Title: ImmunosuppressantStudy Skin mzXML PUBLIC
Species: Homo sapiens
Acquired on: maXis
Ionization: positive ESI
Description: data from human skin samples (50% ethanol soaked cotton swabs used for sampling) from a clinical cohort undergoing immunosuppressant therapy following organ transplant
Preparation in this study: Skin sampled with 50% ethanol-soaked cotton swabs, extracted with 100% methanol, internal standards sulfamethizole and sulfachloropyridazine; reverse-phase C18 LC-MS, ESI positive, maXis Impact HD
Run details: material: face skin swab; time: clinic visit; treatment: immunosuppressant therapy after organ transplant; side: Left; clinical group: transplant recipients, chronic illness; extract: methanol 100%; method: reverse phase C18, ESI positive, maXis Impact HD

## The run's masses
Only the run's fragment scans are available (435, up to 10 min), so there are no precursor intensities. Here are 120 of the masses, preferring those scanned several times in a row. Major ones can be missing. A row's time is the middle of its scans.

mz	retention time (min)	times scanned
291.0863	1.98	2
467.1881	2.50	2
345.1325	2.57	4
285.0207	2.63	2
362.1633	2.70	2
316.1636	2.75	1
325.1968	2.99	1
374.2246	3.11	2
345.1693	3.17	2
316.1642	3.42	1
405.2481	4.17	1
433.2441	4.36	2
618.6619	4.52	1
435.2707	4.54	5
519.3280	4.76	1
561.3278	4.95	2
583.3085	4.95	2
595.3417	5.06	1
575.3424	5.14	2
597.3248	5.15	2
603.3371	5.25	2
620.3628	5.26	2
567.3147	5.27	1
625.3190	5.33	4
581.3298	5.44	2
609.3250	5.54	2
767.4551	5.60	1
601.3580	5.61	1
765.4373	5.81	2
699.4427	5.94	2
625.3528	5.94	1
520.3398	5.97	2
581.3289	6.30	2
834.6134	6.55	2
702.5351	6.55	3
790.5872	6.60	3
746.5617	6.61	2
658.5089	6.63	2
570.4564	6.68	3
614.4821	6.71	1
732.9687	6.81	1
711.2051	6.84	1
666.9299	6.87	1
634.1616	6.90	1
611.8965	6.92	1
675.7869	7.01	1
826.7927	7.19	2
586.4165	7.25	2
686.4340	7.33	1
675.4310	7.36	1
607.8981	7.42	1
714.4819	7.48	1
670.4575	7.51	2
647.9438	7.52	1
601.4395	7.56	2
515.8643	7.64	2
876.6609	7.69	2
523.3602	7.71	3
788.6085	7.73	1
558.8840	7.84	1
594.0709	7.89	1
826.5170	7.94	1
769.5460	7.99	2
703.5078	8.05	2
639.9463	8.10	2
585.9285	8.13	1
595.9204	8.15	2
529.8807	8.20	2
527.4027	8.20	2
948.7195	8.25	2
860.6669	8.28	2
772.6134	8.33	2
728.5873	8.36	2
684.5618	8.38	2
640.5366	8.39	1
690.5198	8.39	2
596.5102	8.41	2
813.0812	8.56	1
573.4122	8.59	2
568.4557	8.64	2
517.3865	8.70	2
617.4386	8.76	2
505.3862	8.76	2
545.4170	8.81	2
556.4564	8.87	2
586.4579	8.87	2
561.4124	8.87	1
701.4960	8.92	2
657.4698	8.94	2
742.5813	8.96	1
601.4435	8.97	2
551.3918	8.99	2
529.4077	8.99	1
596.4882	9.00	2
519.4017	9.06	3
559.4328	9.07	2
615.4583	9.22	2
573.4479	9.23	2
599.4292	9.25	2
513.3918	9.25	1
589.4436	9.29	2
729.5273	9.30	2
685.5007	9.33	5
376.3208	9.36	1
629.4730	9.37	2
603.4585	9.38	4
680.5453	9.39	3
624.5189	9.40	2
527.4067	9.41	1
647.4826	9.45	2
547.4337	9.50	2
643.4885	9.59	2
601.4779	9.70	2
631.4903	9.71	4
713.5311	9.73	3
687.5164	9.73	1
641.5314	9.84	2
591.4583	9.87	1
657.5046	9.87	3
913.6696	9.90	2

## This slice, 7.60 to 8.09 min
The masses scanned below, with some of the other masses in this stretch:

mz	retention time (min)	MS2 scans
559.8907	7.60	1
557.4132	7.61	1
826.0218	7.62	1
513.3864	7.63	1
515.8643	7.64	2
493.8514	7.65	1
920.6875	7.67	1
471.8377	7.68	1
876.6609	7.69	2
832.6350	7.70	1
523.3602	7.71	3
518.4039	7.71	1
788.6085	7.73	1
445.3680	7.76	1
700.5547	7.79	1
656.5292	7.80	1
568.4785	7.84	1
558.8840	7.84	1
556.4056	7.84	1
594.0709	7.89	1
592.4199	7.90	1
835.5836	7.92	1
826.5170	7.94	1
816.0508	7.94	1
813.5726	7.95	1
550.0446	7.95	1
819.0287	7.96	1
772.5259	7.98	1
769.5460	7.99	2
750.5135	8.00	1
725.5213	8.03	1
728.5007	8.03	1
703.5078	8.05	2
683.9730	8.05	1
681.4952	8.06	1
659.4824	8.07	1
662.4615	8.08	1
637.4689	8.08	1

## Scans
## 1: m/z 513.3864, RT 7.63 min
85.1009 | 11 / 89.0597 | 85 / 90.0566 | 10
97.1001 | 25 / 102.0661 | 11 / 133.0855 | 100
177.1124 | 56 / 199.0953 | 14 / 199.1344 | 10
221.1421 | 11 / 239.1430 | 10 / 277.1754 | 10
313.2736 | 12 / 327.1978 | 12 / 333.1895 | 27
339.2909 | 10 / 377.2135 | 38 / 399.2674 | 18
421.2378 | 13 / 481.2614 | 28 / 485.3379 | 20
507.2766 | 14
Low-mass fragments fit 89.0597 C4H9O2+, 85.1009 C6H13+. Commonly read as 89.0597 (polyethylene glycol unit), though other structures fit.

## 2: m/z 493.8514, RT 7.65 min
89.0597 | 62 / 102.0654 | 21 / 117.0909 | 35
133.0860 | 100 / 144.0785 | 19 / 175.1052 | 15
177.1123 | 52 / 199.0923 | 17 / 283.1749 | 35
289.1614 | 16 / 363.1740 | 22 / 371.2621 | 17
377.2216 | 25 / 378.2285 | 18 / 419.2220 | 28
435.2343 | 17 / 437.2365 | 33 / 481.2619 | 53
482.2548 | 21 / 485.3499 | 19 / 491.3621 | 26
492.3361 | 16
Low-mass fragments fit 102.0654 C3H8N3O+, 89.0597 C4H9O2+. Commonly read as 89.0597 (polyethylene glycol unit), though other structures fit.

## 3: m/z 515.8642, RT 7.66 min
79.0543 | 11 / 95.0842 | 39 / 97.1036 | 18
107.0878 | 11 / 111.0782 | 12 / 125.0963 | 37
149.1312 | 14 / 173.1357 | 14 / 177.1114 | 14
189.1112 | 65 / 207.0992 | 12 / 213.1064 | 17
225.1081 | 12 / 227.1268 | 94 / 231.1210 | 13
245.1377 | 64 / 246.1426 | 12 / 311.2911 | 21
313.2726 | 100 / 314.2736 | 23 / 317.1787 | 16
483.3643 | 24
Low-mass fragments fit 79.0543 C6H7+.

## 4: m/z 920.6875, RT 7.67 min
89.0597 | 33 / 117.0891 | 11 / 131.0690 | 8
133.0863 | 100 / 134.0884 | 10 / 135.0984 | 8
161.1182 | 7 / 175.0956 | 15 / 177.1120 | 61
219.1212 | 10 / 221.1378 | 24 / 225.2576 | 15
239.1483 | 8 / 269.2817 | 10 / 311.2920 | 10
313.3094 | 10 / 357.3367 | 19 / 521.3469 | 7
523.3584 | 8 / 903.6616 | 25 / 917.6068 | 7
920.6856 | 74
C46H98NO16+; most likely C46H94O16 as [M+NH4]+. No structure assigned.
Ranked candidates for C46H94O16 [M+NH4]+:
CCCCCCCCCCCCCCCCOCCOCCOCCOCCOCCOCCOCCOCCOCCOCCOCCOCCOCCOCCOCCO 0.22
not listed 0.78
Peak formulas, by exact mass:
89.0597: C4H9O2+
161.1182: C8H17O3+
175.0956: C8H15O4+
221.1378: C10H21O5+
225.2576: C16H33+
239.1483: C10H23O6+
313.3094: C20H41O2+
357.3367: C22H45O3+
903.6616: C46H95O16+ (loss of NH3)
920.6856: precursor

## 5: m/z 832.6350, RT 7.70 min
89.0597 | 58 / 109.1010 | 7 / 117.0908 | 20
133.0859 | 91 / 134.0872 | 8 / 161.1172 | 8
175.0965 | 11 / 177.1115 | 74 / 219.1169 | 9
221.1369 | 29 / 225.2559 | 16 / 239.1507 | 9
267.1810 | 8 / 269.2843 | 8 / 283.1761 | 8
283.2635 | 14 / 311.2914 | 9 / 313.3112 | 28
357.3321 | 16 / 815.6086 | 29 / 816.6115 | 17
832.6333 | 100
C42H90NO14+; most likely C42H86O14 as [M+NH4]+. No structure assigned.
Ranked candidates for C42H86O14 [M+NH4]+:
CCCCCCCCCCCCCCCCOCCOCCOCCOCCOCCOCCOCCOCCOCCOCCOCCOCCOCCO 0.26
not listed 0.74
Peak formulas, by exact mass:
89.0597: C4H9O2+
109.1010: C8H13+
117.0908: C6H13O2+
161.1172: C8H17O3+
175.0965: C8H15O4+
219.1169: C17H15+
239.1507: C13H21NO3+•
267.1810: C12H27O6+
269.2843: C18H37O+
283.1761: C12H27O7+
283.2635: C18H35O2+
313.3112: C20H41O2+
815.6086: C42H87O14+ (loss of NH3)
832.6333: precursor

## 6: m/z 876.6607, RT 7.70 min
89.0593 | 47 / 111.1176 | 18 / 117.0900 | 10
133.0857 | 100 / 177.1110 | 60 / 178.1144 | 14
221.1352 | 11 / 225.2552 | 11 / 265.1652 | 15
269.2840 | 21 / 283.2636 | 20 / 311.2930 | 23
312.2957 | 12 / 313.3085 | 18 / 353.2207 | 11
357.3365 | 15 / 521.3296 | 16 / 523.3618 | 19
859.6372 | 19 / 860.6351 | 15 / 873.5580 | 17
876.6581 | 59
Tentatively CCCCCCCCCCCCCCCCOCCOCCOCCOCCOCCOCCOCCOCCOCCOCCOCCOCCOCCOCCO or a related isomer (C44H90O15, [M+NH4]+).
Ranked candidates for C44H90O15 [M+NH4]+:
CCCCCCCCCCCCCCCCOCCOCCOCCOCCOCCOCCOCCOCCOCCOCCOCCOCCOCCOCCO 0.33
not listed 0.67
Peak formulas, by exact mass:
89.0593: C4H9O2+
111.1176: C8H15+
265.1652: C12H25O6+
269.2840: C18H37O+
283.2636: C18H35O2+
311.2930: C20H39O2+
313.3085: C20H41O2+
353.2207: C19H31NO5+•
357.3365: C22H45O3+
859.6372: C44H91O15+ (loss of NH3)
860.6351: C43H90NO15+ (loss of CH4)
876.6581: precursor

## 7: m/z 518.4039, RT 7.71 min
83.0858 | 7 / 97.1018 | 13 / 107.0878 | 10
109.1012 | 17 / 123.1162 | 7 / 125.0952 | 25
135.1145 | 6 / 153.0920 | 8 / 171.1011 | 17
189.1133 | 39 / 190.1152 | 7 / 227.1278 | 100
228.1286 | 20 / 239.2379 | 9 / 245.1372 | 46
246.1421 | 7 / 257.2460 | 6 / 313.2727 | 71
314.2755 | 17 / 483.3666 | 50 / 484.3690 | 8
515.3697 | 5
Best ion formula, uncertain: C28H56NO7+.
Peak formulas, by exact mass:
83.0858: C6H11+
97.1018: C7H13+
109.1012: C8H13+
123.1162: C9H15+
125.0952: C8H13O+
153.0920: C9H13O2+
171.1011: C9H15O3+
189.1133: C9H17O4+
227.1278: C12H19O4+
239.2379: C16H31O+
245.1372: C12H21O5+
257.2460: C16H33O2+
313.2727: C19H37O3+
483.3666: C28H51O6+ (loss of H2O + NH3)

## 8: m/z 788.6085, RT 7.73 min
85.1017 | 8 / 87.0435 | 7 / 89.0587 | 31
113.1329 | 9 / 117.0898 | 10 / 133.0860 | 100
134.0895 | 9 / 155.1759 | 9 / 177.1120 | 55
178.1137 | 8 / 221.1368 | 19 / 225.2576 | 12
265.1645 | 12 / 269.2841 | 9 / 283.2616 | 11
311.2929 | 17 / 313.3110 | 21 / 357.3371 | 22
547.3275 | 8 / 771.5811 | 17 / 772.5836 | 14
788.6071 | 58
Tentatively CCCCCCCCCCCCCCCCOCCOCCOCCOCCOCCOCCOCCOCCOCCOCCOCCOCCO or a related isomer (C40H82O13, [M+NH4]+).
Ranked candidates for C40H82O13 [M+NH4]+:
CCCCCCCCCCCCCCCCOCCOCCOCCOCCOCCOCCOCCOCCOCCOCCOCCOCCO 0.35
CCCCCCCCCCCCC(CC)COCCOCCOCCOCCOCCOCCOCCOCCOCCOCCOCCOCCO 0.03
not listed 0.62
Peak formulas, by exact mass:
85.1017: C6H13+
87.0435: C4H7O2+
89.0587: C4H9O2+
113.1329: C8H17+
225.2576: C16H33+
265.1645: C12H25O6+
269.2841: C18H37O+
283.2616: C18H35O2+
311.2929: C20H39O2+
313.3110: C20H41O2+
357.3371: C22H45O3+
771.5811: C40H83O13+ (loss of NH3)
788.6071: precursor

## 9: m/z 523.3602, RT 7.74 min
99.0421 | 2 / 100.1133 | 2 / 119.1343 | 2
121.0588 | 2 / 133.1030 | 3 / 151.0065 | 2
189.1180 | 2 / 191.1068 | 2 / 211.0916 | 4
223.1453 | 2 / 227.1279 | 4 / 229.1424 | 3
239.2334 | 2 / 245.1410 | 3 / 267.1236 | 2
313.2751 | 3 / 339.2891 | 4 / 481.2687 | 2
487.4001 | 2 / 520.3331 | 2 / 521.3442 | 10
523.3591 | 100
Best ion formula, uncertain: C28H52NaO7+. This scan alone may not settle the call.

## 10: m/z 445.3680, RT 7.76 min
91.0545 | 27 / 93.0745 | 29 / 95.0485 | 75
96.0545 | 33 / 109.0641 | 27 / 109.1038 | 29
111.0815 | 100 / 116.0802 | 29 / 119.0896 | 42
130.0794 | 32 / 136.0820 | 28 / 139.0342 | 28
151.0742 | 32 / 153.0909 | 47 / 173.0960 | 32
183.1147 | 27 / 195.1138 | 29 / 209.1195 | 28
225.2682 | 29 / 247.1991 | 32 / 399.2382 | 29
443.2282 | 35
Best ion formula, uncertain: C29H49O3+. Some main peaks are unassigned, so the spectrum may be mixed.

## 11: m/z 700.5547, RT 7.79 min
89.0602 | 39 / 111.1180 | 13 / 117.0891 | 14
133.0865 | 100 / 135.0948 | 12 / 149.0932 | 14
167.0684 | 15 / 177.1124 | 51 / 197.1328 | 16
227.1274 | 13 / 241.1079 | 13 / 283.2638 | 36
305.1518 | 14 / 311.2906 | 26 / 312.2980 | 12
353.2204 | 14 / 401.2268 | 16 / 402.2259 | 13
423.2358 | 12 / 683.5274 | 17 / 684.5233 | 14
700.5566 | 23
C36H78NO11+; most likely C36H74O11 as [M+NH4]+. No structure assigned.
Ranked candidates for C36H74O11 [M+NH4]+:
CCCCCCCCCCCCCCCCOCCOCCOCCOCCOCCOCCOCCOCCOCCOCCO 0.50
not listed 0.50
Peak formulas, by exact mass:
89.0602: C4H9O2+
197.1328: C15H17+
227.1274: C12H19O4+
241.1079: C12H17O5+
283.2638: C18H35O2+
353.2204: C19H31NO5+•
683.5274: C36H75O11+ (loss of NH3)
684.5233: C35H74NO11+ (loss of CH4)
700.5566: precursor

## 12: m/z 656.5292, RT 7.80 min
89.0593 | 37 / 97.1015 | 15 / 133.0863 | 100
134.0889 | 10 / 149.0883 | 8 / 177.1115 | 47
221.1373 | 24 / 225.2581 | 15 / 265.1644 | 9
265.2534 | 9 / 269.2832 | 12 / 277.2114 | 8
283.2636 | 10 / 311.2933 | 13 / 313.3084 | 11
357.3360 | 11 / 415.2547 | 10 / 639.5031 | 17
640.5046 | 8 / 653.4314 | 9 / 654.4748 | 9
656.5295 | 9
Tentatively CCCCCCCCCCCCCCCCOCCOCCOCCOCCOCCOCCOCCOCCOCCO or a related isomer (C34H70O10, [M+NH4]+). Class: Organooxygen compounds.
Ranked candidates for C34H70O10 [M+NH4]+:
CCCCCCCCCCCCCCCCOCCOCCOCCOCCOCCOCCOCCOCCOCCO 0.43
not listed 0.57
Peak formulas, by exact mass:
97.1015: C7H13+
225.2581: C16H33+
265.1644: C12H25O6+
265.2534: C18H33O+
269.2832: C18H37O+
283.2636: C18H35O2+
311.2933: C20H39O2+
313.3084: C20H41O2+
357.3360: C22H45O3+
415.2547: C18H39O10+
639.5031: C34H71O10+ (loss of NH3)
656.5295: precursor

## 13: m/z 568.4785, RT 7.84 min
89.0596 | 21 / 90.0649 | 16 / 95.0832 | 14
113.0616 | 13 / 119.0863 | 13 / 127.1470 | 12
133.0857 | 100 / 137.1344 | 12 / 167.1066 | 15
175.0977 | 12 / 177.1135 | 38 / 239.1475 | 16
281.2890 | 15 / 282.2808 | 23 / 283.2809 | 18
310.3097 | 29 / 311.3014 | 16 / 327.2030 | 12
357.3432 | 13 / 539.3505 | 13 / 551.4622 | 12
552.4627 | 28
Best ion formula, uncertain: C30H66NO8+.

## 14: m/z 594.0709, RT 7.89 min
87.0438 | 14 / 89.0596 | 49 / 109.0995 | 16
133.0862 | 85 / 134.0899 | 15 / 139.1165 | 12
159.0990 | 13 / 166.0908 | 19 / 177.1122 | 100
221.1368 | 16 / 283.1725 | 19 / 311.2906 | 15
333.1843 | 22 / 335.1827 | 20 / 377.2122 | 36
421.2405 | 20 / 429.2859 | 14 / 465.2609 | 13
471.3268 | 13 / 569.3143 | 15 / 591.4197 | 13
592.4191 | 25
Low-mass fragments fit 89.0596 C4H9O2+, 87.0438 C4H7O2+. Commonly read as 89.0596 (polyethylene glycol unit), though other structures fit.

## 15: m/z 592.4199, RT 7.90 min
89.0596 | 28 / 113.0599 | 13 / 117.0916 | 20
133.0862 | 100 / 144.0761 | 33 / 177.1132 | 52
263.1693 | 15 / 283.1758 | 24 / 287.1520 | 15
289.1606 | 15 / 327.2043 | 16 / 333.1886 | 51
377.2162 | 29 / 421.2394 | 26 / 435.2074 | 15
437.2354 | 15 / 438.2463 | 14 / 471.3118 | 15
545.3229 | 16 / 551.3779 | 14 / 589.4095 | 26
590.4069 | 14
Low-mass fragments fit 144.0761 C5H10N3O2+, 117.0916 C6H13O2+, 89.0596 C4H9O2+. Commonly read as 89.0596 (polyethylene glycol unit), though other structures fit.

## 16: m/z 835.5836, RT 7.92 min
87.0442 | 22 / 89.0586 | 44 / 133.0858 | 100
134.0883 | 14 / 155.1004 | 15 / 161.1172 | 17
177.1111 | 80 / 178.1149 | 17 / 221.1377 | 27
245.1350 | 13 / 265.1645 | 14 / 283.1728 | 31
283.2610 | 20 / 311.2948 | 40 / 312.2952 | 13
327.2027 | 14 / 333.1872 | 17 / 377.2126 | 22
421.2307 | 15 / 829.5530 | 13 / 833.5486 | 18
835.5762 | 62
Low-mass fragments fit 87.0442 C4H7O2+.

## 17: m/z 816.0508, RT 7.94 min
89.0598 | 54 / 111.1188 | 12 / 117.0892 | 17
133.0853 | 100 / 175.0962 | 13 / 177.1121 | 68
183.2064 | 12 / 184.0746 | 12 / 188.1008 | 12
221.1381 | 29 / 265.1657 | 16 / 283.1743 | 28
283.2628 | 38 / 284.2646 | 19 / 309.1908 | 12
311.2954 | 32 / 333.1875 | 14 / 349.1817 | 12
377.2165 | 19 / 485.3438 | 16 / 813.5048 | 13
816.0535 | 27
Low-mass fragments fit 89.0598 C4H9O2+. Commonly read as 89.0598 (polyethylene glycol unit), though other structures fit.

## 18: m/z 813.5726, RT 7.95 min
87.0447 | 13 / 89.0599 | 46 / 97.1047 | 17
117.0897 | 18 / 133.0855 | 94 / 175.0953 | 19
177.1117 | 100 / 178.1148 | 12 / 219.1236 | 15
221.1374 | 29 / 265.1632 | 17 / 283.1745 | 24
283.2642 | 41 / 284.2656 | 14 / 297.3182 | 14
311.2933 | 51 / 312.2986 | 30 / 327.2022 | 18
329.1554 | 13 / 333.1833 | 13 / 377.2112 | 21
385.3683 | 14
Low-mass fragments fit 89.0599 C4H9O2+, 87.0447 C4H7O2+. Commonly read as 89.0599 (polyethylene glycol unit), though other structures fit.

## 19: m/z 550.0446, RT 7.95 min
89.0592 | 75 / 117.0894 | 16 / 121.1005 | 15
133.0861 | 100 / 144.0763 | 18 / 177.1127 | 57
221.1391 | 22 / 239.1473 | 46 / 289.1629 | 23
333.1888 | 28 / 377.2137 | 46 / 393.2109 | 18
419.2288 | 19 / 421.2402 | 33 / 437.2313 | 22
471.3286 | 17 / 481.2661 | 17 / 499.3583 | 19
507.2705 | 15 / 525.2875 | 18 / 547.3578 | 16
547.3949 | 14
Low-mass fragments fit 144.0763 C5H10N3O2+, 121.1005 C9H13+, 89.0592 C4H9O2+. Commonly read as 89.0592 (polyethylene glycol unit), though other structures fit.

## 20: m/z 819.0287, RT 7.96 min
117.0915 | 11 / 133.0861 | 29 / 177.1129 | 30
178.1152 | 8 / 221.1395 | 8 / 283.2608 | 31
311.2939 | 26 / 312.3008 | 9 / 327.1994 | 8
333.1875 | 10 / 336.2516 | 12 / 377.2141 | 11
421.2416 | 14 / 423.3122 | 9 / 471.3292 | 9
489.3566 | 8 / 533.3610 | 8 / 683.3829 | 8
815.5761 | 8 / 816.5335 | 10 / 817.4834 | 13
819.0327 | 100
Low-mass fragments fit 117.0915 C6H13O2+.

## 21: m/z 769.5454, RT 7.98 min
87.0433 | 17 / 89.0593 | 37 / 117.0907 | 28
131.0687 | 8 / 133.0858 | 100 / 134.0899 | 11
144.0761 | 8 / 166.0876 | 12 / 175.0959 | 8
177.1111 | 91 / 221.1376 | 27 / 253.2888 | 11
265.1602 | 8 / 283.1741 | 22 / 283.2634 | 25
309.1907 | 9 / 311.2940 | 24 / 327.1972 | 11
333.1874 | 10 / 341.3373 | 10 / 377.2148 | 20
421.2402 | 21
Low-mass fragments fit 144.0761 C5H10N3O2+, 89.0593 C4H9O2+, 87.0433 C4H7O2+. Commonly read as 89.0593 (polyethylene glycol unit), though other structures fit.

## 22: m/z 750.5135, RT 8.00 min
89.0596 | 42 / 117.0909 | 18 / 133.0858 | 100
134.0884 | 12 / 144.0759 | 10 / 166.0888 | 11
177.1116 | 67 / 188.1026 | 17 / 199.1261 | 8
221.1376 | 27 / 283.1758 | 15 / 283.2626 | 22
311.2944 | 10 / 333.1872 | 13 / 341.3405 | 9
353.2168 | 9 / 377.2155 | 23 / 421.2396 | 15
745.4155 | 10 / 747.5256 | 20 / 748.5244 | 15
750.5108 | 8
Low-mass fragments fit 144.0759 C5H10N3O2+, 89.0596 C4H9O2+. Commonly read as 89.0596 (polyethylene glycol unit), though other structures fit.

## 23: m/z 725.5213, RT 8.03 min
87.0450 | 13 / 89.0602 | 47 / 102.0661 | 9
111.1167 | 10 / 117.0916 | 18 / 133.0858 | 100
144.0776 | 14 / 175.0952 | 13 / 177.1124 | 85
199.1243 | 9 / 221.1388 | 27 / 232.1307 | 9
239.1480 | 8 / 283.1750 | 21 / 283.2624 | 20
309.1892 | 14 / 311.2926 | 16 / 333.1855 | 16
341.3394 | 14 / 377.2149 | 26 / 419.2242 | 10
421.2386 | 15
Low-mass fragments fit 117.0916 C6H13O2+, 111.1167 C8H15+, 89.0602 C4H9O2+, 87.0450 C4H7O2+. Commonly read as 89.0602 (polyethylene glycol unit), though other structures fit.

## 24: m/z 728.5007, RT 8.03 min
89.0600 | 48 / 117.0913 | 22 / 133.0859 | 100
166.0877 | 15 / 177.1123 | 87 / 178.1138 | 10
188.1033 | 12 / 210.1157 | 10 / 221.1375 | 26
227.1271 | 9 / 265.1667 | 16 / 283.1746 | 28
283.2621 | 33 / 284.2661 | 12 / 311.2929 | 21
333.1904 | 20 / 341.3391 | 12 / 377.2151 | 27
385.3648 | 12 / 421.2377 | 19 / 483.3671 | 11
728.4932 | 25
Low-mass fragments fit 89.0600 C4H9O2+. Commonly read as 89.0600 (polyethylene glycol unit), though other structures fit.

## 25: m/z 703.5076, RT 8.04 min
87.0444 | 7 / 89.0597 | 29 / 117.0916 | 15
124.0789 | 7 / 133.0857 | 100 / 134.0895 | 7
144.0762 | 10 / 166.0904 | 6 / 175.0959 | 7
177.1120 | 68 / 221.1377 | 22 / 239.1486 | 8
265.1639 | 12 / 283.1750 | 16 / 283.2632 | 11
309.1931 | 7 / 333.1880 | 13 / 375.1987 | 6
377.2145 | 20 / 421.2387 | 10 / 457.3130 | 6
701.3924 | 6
Low-mass fragments fit 144.0762 C5H10N3O2+, 117.0916 C6H13O2+, 89.0597 C4H9O2+, 87.0444 C4H7O2+. Commonly read as 89.0597 (polyethylene glycol unit), though other structures fit.

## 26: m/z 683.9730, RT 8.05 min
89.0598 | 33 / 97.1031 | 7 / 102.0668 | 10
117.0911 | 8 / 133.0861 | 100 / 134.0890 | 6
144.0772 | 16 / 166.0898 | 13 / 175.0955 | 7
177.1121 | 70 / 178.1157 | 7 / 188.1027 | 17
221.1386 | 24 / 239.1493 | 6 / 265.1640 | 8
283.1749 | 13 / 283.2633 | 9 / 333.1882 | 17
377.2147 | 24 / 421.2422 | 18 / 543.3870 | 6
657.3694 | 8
Low-mass fragments fit 89.0598 C4H9O2+. Commonly read as 89.0598 (polyethylene glycol unit), though other structures fit.

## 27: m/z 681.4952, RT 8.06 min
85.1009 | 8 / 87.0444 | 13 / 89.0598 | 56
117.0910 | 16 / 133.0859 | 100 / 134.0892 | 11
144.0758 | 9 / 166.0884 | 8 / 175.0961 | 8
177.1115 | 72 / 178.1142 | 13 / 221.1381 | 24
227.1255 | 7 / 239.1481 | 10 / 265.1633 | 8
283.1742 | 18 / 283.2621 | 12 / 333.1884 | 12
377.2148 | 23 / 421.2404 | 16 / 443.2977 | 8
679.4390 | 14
Low-mass fragments fit 144.0758 C5H10N3O2+, 89.0598 C4H9O2+, 87.0444 C4H7O2+, 85.1009 C6H13+. Commonly read as 89.0598 (polyethylene glycol unit), though other structures fit.

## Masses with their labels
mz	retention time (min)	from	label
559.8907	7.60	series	probably an ethoxylated polymer, in a series with steps of C2H4O
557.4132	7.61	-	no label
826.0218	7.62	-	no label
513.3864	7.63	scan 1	no label
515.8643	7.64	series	probably an ethoxylated polymer, in a series with steps of C2H4O
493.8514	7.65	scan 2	no label
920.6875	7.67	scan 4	probably C46H94O16 [M+NH4]+
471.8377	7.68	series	probably an ethoxylated polymer, in a series with steps of C2H4O
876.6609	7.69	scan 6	tentatively CCCCCCCCCCCCCCCCOCCOCCOCCOCCOCCOCCOCCOCCOCCOCCOCCOCCOCCOCCO or an isomer, C44H90O15 [M+NH4]+, usually a lab contaminant
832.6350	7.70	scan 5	probably C42H86O14 [M+NH4]+
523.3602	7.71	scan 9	tentatively C28H52NaO7+
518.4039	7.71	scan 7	tentatively C28H56NO7+
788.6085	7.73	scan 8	tentatively CCCCCCCCCCCCCCCCOCCOCCOCCOCCOCCOCCOCCOCCOCCOCCOCCOCCO or an isomer, C40H82O13 [M+NH4]+, usually a lab contaminant
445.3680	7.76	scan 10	tentatively C29H49O3+ (the spectrum may be mixed)
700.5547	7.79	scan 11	probably C36H74O11 [M+NH4]+
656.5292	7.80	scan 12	tentatively CCCCCCCCCCCCCCCCOCCOCCOCCOCCOCCOCCOCCOCCOCCO or an isomer, C34H70O10 [M+NH4]+, usually a lab contaminant
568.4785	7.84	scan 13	tentatively C30H66NO8+
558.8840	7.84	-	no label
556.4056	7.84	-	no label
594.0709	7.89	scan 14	no label
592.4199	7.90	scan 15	no label
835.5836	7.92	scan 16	no label
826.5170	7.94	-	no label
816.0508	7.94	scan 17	no label
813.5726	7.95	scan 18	no label
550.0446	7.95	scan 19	no label
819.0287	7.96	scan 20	no label
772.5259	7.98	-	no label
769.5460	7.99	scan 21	no label
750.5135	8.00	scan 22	no label
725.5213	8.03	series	probably an ethoxylated polymer, in a series with steps of C2H4O
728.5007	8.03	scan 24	no label
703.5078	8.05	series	probably an ethoxylated polymer, in a series with steps of C2H4O
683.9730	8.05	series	probably an ethoxylated polymer, in a series with steps of C2H4O
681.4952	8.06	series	probably an ethoxylated polymer, in a series with steps of C2H4O
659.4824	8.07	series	probably an ethoxylated polymer, in a series with steps of C2H4O
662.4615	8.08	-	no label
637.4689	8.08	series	probably an ethoxylated polymer, in a series with steps of C2H4O